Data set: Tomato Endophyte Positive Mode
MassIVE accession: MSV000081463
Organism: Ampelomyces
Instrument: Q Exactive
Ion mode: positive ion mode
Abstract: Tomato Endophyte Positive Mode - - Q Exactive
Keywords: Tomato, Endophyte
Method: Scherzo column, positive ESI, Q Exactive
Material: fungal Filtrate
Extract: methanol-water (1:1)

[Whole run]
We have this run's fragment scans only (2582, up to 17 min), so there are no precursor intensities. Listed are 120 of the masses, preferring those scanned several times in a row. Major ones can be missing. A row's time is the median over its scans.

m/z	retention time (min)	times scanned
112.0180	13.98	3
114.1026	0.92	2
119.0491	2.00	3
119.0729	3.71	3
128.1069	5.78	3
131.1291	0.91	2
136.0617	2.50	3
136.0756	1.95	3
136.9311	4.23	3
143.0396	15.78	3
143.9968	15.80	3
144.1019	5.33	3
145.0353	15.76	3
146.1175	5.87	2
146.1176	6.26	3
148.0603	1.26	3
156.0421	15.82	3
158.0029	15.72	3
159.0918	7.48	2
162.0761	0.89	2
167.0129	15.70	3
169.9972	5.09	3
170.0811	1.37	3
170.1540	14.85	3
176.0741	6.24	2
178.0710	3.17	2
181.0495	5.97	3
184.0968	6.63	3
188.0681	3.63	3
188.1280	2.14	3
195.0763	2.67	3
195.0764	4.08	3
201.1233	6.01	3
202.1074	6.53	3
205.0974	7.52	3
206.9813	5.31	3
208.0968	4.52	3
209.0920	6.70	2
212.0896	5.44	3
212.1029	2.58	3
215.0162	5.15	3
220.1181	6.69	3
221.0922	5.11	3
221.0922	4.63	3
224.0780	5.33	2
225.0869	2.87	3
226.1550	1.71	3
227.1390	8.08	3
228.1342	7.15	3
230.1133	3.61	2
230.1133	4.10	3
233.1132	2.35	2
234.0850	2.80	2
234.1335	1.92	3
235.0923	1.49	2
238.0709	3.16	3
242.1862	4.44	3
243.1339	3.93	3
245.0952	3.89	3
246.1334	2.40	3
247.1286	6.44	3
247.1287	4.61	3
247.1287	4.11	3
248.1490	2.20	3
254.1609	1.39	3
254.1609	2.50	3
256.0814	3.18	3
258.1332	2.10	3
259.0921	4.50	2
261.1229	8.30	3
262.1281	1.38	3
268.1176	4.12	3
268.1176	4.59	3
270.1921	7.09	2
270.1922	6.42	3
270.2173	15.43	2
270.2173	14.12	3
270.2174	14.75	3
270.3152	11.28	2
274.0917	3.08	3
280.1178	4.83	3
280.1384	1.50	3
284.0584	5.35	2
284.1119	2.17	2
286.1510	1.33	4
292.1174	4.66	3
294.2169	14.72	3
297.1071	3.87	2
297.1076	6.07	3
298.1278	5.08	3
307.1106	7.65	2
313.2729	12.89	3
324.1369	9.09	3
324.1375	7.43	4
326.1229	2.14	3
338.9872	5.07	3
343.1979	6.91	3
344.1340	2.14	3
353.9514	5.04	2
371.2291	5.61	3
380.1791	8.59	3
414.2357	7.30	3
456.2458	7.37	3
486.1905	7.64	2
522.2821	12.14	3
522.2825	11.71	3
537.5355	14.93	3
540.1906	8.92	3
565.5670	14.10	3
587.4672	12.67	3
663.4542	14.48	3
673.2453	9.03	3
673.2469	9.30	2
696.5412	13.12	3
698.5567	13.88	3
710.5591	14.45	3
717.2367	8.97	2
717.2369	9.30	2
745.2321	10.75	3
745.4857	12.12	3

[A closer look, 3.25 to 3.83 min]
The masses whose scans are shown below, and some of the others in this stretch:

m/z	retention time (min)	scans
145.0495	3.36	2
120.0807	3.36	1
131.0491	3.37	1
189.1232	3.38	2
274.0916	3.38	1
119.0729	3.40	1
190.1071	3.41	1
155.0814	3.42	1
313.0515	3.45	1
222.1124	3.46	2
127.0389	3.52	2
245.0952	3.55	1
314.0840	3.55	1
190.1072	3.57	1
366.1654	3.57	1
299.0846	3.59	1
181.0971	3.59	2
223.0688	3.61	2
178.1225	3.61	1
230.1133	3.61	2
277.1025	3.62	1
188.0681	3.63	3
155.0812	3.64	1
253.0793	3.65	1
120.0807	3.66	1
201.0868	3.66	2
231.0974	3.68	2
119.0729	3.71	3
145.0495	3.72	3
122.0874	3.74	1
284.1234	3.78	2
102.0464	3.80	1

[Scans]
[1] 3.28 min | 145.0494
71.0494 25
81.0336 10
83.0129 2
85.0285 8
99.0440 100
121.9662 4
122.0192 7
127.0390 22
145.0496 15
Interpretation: Composition C6H9O4+; not identified further.
Annotated peaks:
71.0494 C4H7O+
81.0336 C5H5O+
85.0285 C4H5O2+
99.0440 C5H7O2+
127.0390 C6H7O3+
145.0496 C6H9O4+ (precursor)

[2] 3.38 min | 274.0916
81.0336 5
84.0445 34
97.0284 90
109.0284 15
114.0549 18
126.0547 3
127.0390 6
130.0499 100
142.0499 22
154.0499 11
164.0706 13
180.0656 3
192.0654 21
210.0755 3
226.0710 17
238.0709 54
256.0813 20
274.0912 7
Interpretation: Composition C11H16NO7+; not identified further.
Annotated peaks:
81.0336 C5H5O+
84.0445 C4H6NO+
97.0284 C5H5O2+
109.0284 C6H5O2+
114.0549 C5H8NO2+
127.0390 C6H7O3+
130.0499 C5H8NO3+
142.0499 C6H8NO3+
154.0499 C7H8NO3+
164.0706 C9H10NO2+
192.0654 C10H10NO3+
226.0710 C10H12NO5+
238.0709 C11H12NO5+
256.0813 C11H14NO6+
274.0912 C11H16NO7+ (precursor)
Chance of each structure for C11H17NO8 [M+H-H2O]+:
N-Fructosyl pyroglutamate, O=C(O)C1CCC(=O)N1CC1(O)OC(CO)C(O)C1O: 12%
O=C(O)C1CCC(=O)N1CC1(O)OCC(O)C(O)C1O: 7%
O=C(CN1C(=O)CCC1C(=O)O)C(O)C(O)C(O)CO: 4%
other: 77%

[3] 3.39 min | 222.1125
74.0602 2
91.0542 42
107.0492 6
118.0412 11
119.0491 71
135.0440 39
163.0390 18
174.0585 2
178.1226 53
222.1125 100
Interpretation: Composition C12H16NO3+; not identified further.
Annotated peaks:
91.0542 C7H7+
107.0492 C7H7O+
118.0412 C8H6O+•
119.0491 C8H7O+
135.0440 C8H7O2+
163.0390 C9H7O3+
178.1226 C11H16NO+
222.1125 C12H16NO3+ (precursor)

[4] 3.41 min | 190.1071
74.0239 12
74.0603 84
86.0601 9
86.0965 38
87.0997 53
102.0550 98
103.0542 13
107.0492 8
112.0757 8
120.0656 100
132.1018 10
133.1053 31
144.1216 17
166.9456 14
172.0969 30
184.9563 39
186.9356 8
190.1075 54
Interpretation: Composition C8H16NO4+; not identified further. Likely class: Carboxylic acids and derivatives.
Annotated peaks:
74.0239 C2H4NO2+
74.0603 C3H8NO+
86.0601 C4H8NO+
86.0965 C5H12N+
102.0550 C4H8NO2+
107.0492 C7H7O+
112.0757 C6H10NO+
120.0656 C4H10NO3+
132.1018 C6H14NO2+
172.0969 C8H14NO3+
190.1075 C8H16NO4+ (precursor)

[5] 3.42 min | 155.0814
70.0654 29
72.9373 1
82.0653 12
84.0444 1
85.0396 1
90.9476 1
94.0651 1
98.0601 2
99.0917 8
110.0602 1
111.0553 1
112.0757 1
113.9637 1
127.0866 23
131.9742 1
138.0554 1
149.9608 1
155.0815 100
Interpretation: [M+H]+ of C7H10N2O2: Cyclo-prolylglycine, O=C1NCC(=O)N2CCCC12, or an isomer much like it.
Annotated peaks:
70.0654 C4H8N+
82.0653 C5H8N+
85.0396 C3H5N2O+
98.0601 C5H8NO+
99.0917 C5H11N2+
111.0553 C5H7N2O+
127.0866 C6H11N2O+
155.0815 C7H11N2O2+ (precursor)

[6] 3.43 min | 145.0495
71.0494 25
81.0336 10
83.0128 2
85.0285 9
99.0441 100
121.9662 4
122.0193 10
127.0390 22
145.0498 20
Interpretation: Composition C6H9O4+; not identified further.
Annotated peaks:
71.0494 C4H7O+
81.0336 C5H5O+
85.0285 C4H5O2+
99.0441 C5H7O2+
127.0390 C6H7O3+
145.0498 C6H9O4+ (precursor)

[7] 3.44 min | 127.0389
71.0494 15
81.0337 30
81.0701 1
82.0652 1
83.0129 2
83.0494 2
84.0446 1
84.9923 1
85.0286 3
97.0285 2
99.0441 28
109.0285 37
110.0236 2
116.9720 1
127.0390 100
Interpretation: Composition C6H7O3+; not identified further.
Annotated peaks:
71.0494 C4H7O+
81.0337 C5H5O+
83.0129 C4H3O2+
83.0494 C5H7O+
85.0286 C4H5O2+
97.0285 C5H5O2+
99.0441 C5H7O2+
109.0285 C6H5O2+
127.0390 C6H7O3+ (precursor)

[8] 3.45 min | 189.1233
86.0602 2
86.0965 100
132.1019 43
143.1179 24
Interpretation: C8H17N2O3+; most likely C8H16N2O3 as [M+H]+. No structure assigned. Likely class: Carboxylic acids and derivatives.
Annotated peaks:
86.0965 C5H12N+
132.1019 C6H14NO2+
143.1179 C7H15N2O+
Chance of each structure for C8H16N2O3 [M+H]+:
Gly-Ile, CCC(C)C(NC(=O)CN)C(=O)O: 16%
Gly-Leu, CC(C)CC(NC(=O)CN)C(=O)O: 12%
other: 72%

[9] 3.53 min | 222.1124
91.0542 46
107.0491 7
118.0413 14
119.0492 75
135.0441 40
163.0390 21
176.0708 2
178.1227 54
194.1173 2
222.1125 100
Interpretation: Composition C12H16NO3+; not identified further.
Annotated peaks:
91.0542 C7H7+
107.0491 C7H7O+
118.0413 C8H6O+•
119.0492 C8H7O+
135.0441 C8H7O2+
163.0390 C9H7O3+
178.1227 C11H16NO+
222.1125 C12H16NO3+ (precursor)

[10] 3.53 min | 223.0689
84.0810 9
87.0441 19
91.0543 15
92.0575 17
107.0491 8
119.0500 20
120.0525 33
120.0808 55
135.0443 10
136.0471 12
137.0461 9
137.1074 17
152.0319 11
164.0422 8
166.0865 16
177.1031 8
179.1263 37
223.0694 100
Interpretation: Tentative composition C8H12N2NaO4+.
Annotated peaks:
84.0810 C5H10N+
87.0441 C4H7O2+
91.0543 C7H7+
107.0491 C7H7O+
119.0500 C8H7O+
120.0808 C8H10N+
135.0443 C8H7O2+
152.0319 C5H7NNaO3+
223.0694 C8H12N2NaO4+ (precursor)
Chance of each structure for C8H12N2O4 [M+Na]+:
3-[(2S,5S)-5-methyl-3,6-dioxopiperazin-2-yl]propanoic acid, CC1NC(=O)C(CCC(=O)O)NC1=O: 24%
other: 76%

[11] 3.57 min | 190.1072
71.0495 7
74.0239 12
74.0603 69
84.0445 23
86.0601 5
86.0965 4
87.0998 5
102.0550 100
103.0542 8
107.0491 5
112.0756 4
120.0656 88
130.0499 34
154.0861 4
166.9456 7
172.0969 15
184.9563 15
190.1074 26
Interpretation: Composition C8H16NO4+; not identified further.
Annotated peaks:
71.0495 C4H7O+
74.0239 C2H4NO2+
74.0603 C3H8NO+
84.0445 C4H6NO+
86.0601 C4H8NO+
102.0550 C4H8NO2+
107.0491 C7H7O+
112.0756 C6H10NO+
120.0656 C4H10NO3+
130.0499 C5H8NO3+
172.0969 C8H14NO3+
190.1074 C8H16NO4+ (precursor)

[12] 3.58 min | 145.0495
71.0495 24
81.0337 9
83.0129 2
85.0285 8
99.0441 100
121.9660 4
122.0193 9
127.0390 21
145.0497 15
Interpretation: Composition C6H9O4+; not identified further.
Annotated peaks:
71.0495 C4H7O+
81.0337 C5H5O+
85.0285 C4H5O2+
99.0441 C5H7O2+
127.0390 C6H7O3+
145.0497 C6H9O4+ (precursor)

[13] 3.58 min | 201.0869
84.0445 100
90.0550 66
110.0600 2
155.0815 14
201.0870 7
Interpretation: Composition C8H13N2O4+; not identified further.
Annotated peaks:
84.0445 C4H6NO+
90.0550 C3H8NO2+
155.0815 C7H11N2O2+
201.0870 C8H13N2O4+ (precursor)

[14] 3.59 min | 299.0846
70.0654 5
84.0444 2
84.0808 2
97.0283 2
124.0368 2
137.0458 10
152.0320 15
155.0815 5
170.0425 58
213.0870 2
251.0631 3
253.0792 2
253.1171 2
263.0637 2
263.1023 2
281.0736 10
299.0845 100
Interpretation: [M+Na]+ of C10H16N2O7; best candidate, uncertain: .gamma.-Glutamyl-L-glutamic Acid, NC(CCC(=O)NC(CCC(=O)O)C(=O)O)C(=O)O.
Annotated peaks:
70.0654 C4H8N+
152.0320 C5H7NNaO3+
155.0815 C7H11N2O2+
170.0425 C5H9NNaO4+
251.0631 C9H12N2NaO5+
281.0736 C10H14N2NaO6+
299.0845 C10H16N2NaO7+ (precursor)
Chance of each structure for C10H16N2O7 [M+Na]+:
.gamma.-Glutamyl-L-glutamic Acid, NC(CCC(=O)NC(CCC(=O)O)C(=O)O)C(=O)O: 64%
Glu-glu, NC(CCC(=O)O)C(=O)NC(CCC(=O)O)C(=O)O: 23%
other: 13%

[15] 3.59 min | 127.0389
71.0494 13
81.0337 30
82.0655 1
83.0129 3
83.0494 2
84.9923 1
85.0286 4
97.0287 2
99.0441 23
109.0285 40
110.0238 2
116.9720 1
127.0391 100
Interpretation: Composition C6H7O3+; not identified further.
Annotated peaks:
71.0494 C4H7O+
81.0337 C5H5O+
83.0129 C4H3O2+
83.0494 C5H7O+
85.0286 C4H5O2+
97.0287 C5H5O2+
99.0441 C5H7O2+
109.0285 C6H5O2+
127.0391 C6H7O3+ (precursor)

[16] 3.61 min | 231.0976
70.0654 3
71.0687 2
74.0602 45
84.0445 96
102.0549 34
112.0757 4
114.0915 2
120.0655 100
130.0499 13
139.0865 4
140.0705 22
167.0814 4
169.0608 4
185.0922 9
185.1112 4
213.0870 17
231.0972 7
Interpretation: Composition C9H15N2O5+; not identified further.
Annotated peaks:
74.0602 C3H8NO+
84.0445 C4H6NO+
102.0549 C4H8NO2+
112.0757 C6H10NO+
120.0655 C4H10NO3+
130.0499 C5H8NO3+
140.0705 C7H10NO2+
167.0814 C8H11N2O2+
169.0608 C7H9N2O3+
185.0922 C8H13N2O3+
213.0870 C9H13N2O4+
231.0972 C9H15N2O5+ (precursor)
Chance of each structure:
CC(O)C(NC(=O)C1CCC(=O)N1)C(=O)O as [M+H]+: 25%
Glu-Thr, CC(O)C(NC(=O)C(N)CCC(=O)O)C(=O)O as [M+H-H2O]+: 20%
gamma-glutamylthreonine, CC(O)C(NC(=O)CCC(N)C(=O)O)C(=O)O as [M+H-H2O]+: 4%
other: 51%

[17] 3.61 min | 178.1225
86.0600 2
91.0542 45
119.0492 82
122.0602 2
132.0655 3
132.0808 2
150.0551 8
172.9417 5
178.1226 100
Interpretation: Composition C11H16NO+; not identified further.
Annotated peaks:
91.0542 C7H7+
119.0492 C8H7O+
178.1226 C11H16NO+ (precursor)
Chance of each structure for C11H16NO [M]+:
[(E)-2-(4-hydroxyphenyl)ethenyl]-trimethylazanium, C[N+](C)(C)C=Cc1ccc(O)cc1: 12%
trimethyl(phenacyl)azanium, C[N+](C)(C)CC(=O)c1ccccc1: 10%
trimethyl-(4-methylbenzoyl)azanium, Cc1ccc(C(=O)[N+](C)(C)C)cc1: 6%
(2-formylphenyl)methyl-trimethylazanium, C[N+](C)(C)Cc1ccccc1C=O: 5%
other: 67%

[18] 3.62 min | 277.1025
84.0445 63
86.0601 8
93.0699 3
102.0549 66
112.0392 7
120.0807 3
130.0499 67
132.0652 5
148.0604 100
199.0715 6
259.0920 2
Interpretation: Elutes with scan 14, and the two masses fit one molecule, C10H16N2O7, as [M+Na]+ there and [M+H]+ here. [M+H]+ of C10H16N2O7, probably .gamma.-Glutamyl-L-glutamic Acid, NC(CCC(=O)NC(CCC(=O)O)C(=O)O)C(=O)O. Likely class: Carboxylic acids and derivatives.
Annotated peaks:
84.0445 C4H6NO+
86.0601 C4H8NO+
102.0549 C4H8NO2+ (*CCC(N)C(=O)O)
112.0392 C5H6NO2+
130.0499 C5H8NO3+ (*C(=O)CCC(N)C(=O)O)
132.0652 C5H10NO3+ (*C(=O)CCC(N)C(=O)O)
148.0604 C5H10NO4+ (*NC(CCC(=O)O)C(=O)O)
199.0715 C8H11N2O4+
Chance of each structure for C10H16N2O7 [M+H]+:
.gamma.-Glutamyl-L-glutamic Acid, NC(CCC(=O)NC(CCC(=O)O)C(=O)O)C(=O)O: 81%
Glu-glu, NC(CCC(=O)O)C(=O)NC(CCC(=O)O)C(=O)O: 5%
other: 14%

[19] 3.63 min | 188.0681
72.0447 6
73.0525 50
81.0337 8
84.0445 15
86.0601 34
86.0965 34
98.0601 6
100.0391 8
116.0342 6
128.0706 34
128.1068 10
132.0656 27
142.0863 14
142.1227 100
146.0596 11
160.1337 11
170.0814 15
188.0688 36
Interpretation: Composition C9H11NNaO2+; not identified further. Another ion of the same compound would help confirm this.

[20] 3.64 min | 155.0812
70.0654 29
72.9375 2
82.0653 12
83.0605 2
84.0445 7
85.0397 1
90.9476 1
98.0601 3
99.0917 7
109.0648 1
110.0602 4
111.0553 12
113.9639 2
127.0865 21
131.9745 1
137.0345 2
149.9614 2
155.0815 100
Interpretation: [M+H]+ of C7H10N2O2; probably Cyclo-prolylglycine, O=C1NCC(=O)N2CCCC12 or a near isomer.
Annotated peaks:
70.0654 C4H8N+
82.0653 C5H8N+
83.0605 C4H7N2+
84.0445 C4H6NO+
85.0397 C3H5N2O+
98.0601 C5H8NO+
99.0917 C5H11N2+
110.0602 C6H8NO+
111.0553 C5H7N2O+
127.0865 C6H11N2O+
155.0815 C7H11N2O2+ (precursor)

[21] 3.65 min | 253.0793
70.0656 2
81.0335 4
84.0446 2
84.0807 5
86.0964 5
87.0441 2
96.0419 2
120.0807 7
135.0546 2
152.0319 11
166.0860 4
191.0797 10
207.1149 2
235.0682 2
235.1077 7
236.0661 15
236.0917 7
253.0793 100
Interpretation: Composition C9H14N2NaO5+; not identified further. Another ion of the same compound would help confirm this.
Annotated peaks:
70.0656 C4H8N+
81.0335 C5H5O+
84.0446 C4H6NO+
84.0807 C5H10N+
86.0964 C5H12N+
87.0441 C4H7O2+
96.0419 C3H7NNaO+
120.0807 C8H10N+
135.0546 C7H7N2O+
152.0319 C5H7NNaO3+
166.0860 C9H12NO2+
191.0797 C8H12N2NaO2+
235.0682 C9H12N2NaO4+
253.0793 C9H14N2NaO5+ (precursor)

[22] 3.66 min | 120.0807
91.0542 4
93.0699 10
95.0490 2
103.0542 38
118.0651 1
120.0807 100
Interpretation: Composition C8H10N+; not identified further.
Annotated peaks:
91.0542 C7H7+
93.0699 C7H9+
103.0542 C8H7+
120.0807 C8H10N+ (precursor)

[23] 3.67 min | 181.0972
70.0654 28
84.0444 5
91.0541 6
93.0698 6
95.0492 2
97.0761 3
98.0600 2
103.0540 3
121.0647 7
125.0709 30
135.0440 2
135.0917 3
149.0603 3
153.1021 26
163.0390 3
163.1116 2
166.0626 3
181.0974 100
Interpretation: Composition C9H13N2O2+; not identified further.
Annotated peaks:
70.0654 C4H8N+
84.0444 C4H6NO+
91.0541 C7H7+
93.0698 C7H9+
95.0492 C6H7O+
97.0761 C5H9N2+
98.0600 C5H8NO+
103.0540 C8H7+
121.0647 C8H9O+
125.0709 C6H9N2O+
135.0440 C8H7O2+
135.0917 C8H11N2+
153.1021 C8H13N2O+
181.0974 C9H13N2O2+ (precursor)

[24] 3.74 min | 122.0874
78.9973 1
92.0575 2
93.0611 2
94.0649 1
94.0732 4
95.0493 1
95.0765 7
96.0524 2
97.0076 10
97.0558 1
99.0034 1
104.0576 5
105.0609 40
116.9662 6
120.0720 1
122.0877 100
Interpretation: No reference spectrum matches. Formula: undetermined. Neutral losses: NH3 to 105.0609, HCN to 95.0765.

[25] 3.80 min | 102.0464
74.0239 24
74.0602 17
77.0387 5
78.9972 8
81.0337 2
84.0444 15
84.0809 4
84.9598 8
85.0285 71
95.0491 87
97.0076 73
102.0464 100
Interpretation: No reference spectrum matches. Formula: undetermined.

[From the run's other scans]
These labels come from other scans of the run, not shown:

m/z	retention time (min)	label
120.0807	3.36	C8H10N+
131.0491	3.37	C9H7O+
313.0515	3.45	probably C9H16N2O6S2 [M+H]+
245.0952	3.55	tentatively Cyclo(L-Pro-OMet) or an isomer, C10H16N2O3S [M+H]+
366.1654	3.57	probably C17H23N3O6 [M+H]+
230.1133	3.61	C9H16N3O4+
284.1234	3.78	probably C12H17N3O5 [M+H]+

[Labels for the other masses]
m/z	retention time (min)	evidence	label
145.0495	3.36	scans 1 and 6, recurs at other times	C6H9O4+ (perhaps background, or a peak's tail)
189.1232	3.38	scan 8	probably C8H16N2O3 [M+H]+
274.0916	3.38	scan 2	C11H16NO7+
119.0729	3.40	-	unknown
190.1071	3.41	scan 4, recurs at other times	C8H16NO4+ (perhaps background, or a peak's tail)
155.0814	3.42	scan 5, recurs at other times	Cyclo-prolylglycine or an isomer, C7H10N2O2 [M+H]+ (perhaps background, or a peak's tail)
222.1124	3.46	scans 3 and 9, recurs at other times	C12H16NO3+ (perhaps background, or a peak's tail)
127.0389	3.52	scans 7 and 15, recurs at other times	C6H7O3+ (perhaps background, or a peak's tail)
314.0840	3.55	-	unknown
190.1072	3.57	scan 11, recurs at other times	C8H16NO4+ (perhaps background, or a peak's tail)
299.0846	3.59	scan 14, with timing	probably [M+Na]+ of the molecule that gives 277.1025 (likely .gamma.-Glutamyl-L-glutamic Acid)
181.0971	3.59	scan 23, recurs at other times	C9H13N2O2+ (perhaps background, or a peak's tail)
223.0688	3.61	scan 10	tentatively C8H12N2NaO4+
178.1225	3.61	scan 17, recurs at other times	C11H16NO+ (perhaps background, or a peak's tail)
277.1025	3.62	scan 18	likely .gamma.-Glutamyl-L-glutamic Acid, C10H16N2O7 [M+H]+
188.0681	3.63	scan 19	probably C9H11NNaO2+
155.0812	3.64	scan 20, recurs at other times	likely Cyclo-prolylglycine or an isomer, C7H10N2O2 [M+H]+ (perhaps background, or a peak's tail)
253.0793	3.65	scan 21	probably C9H14N2NaO5+
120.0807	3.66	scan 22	C8H10N+
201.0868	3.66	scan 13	C8H13N2O4+
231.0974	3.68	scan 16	C9H15N2O5+
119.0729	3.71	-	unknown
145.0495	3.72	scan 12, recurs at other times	C6H9O4+ (perhaps background, or a peak's tail)
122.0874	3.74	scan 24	unknown
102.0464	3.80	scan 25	unknown

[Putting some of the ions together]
- At 3.62 min, 2 masses probably come from one molecule, likely .gamma.-Glutamyl-L-glutamic Acid (C10H16N2O7): 277.1025 [M+H]+ and 299.0846 [M+Na]+.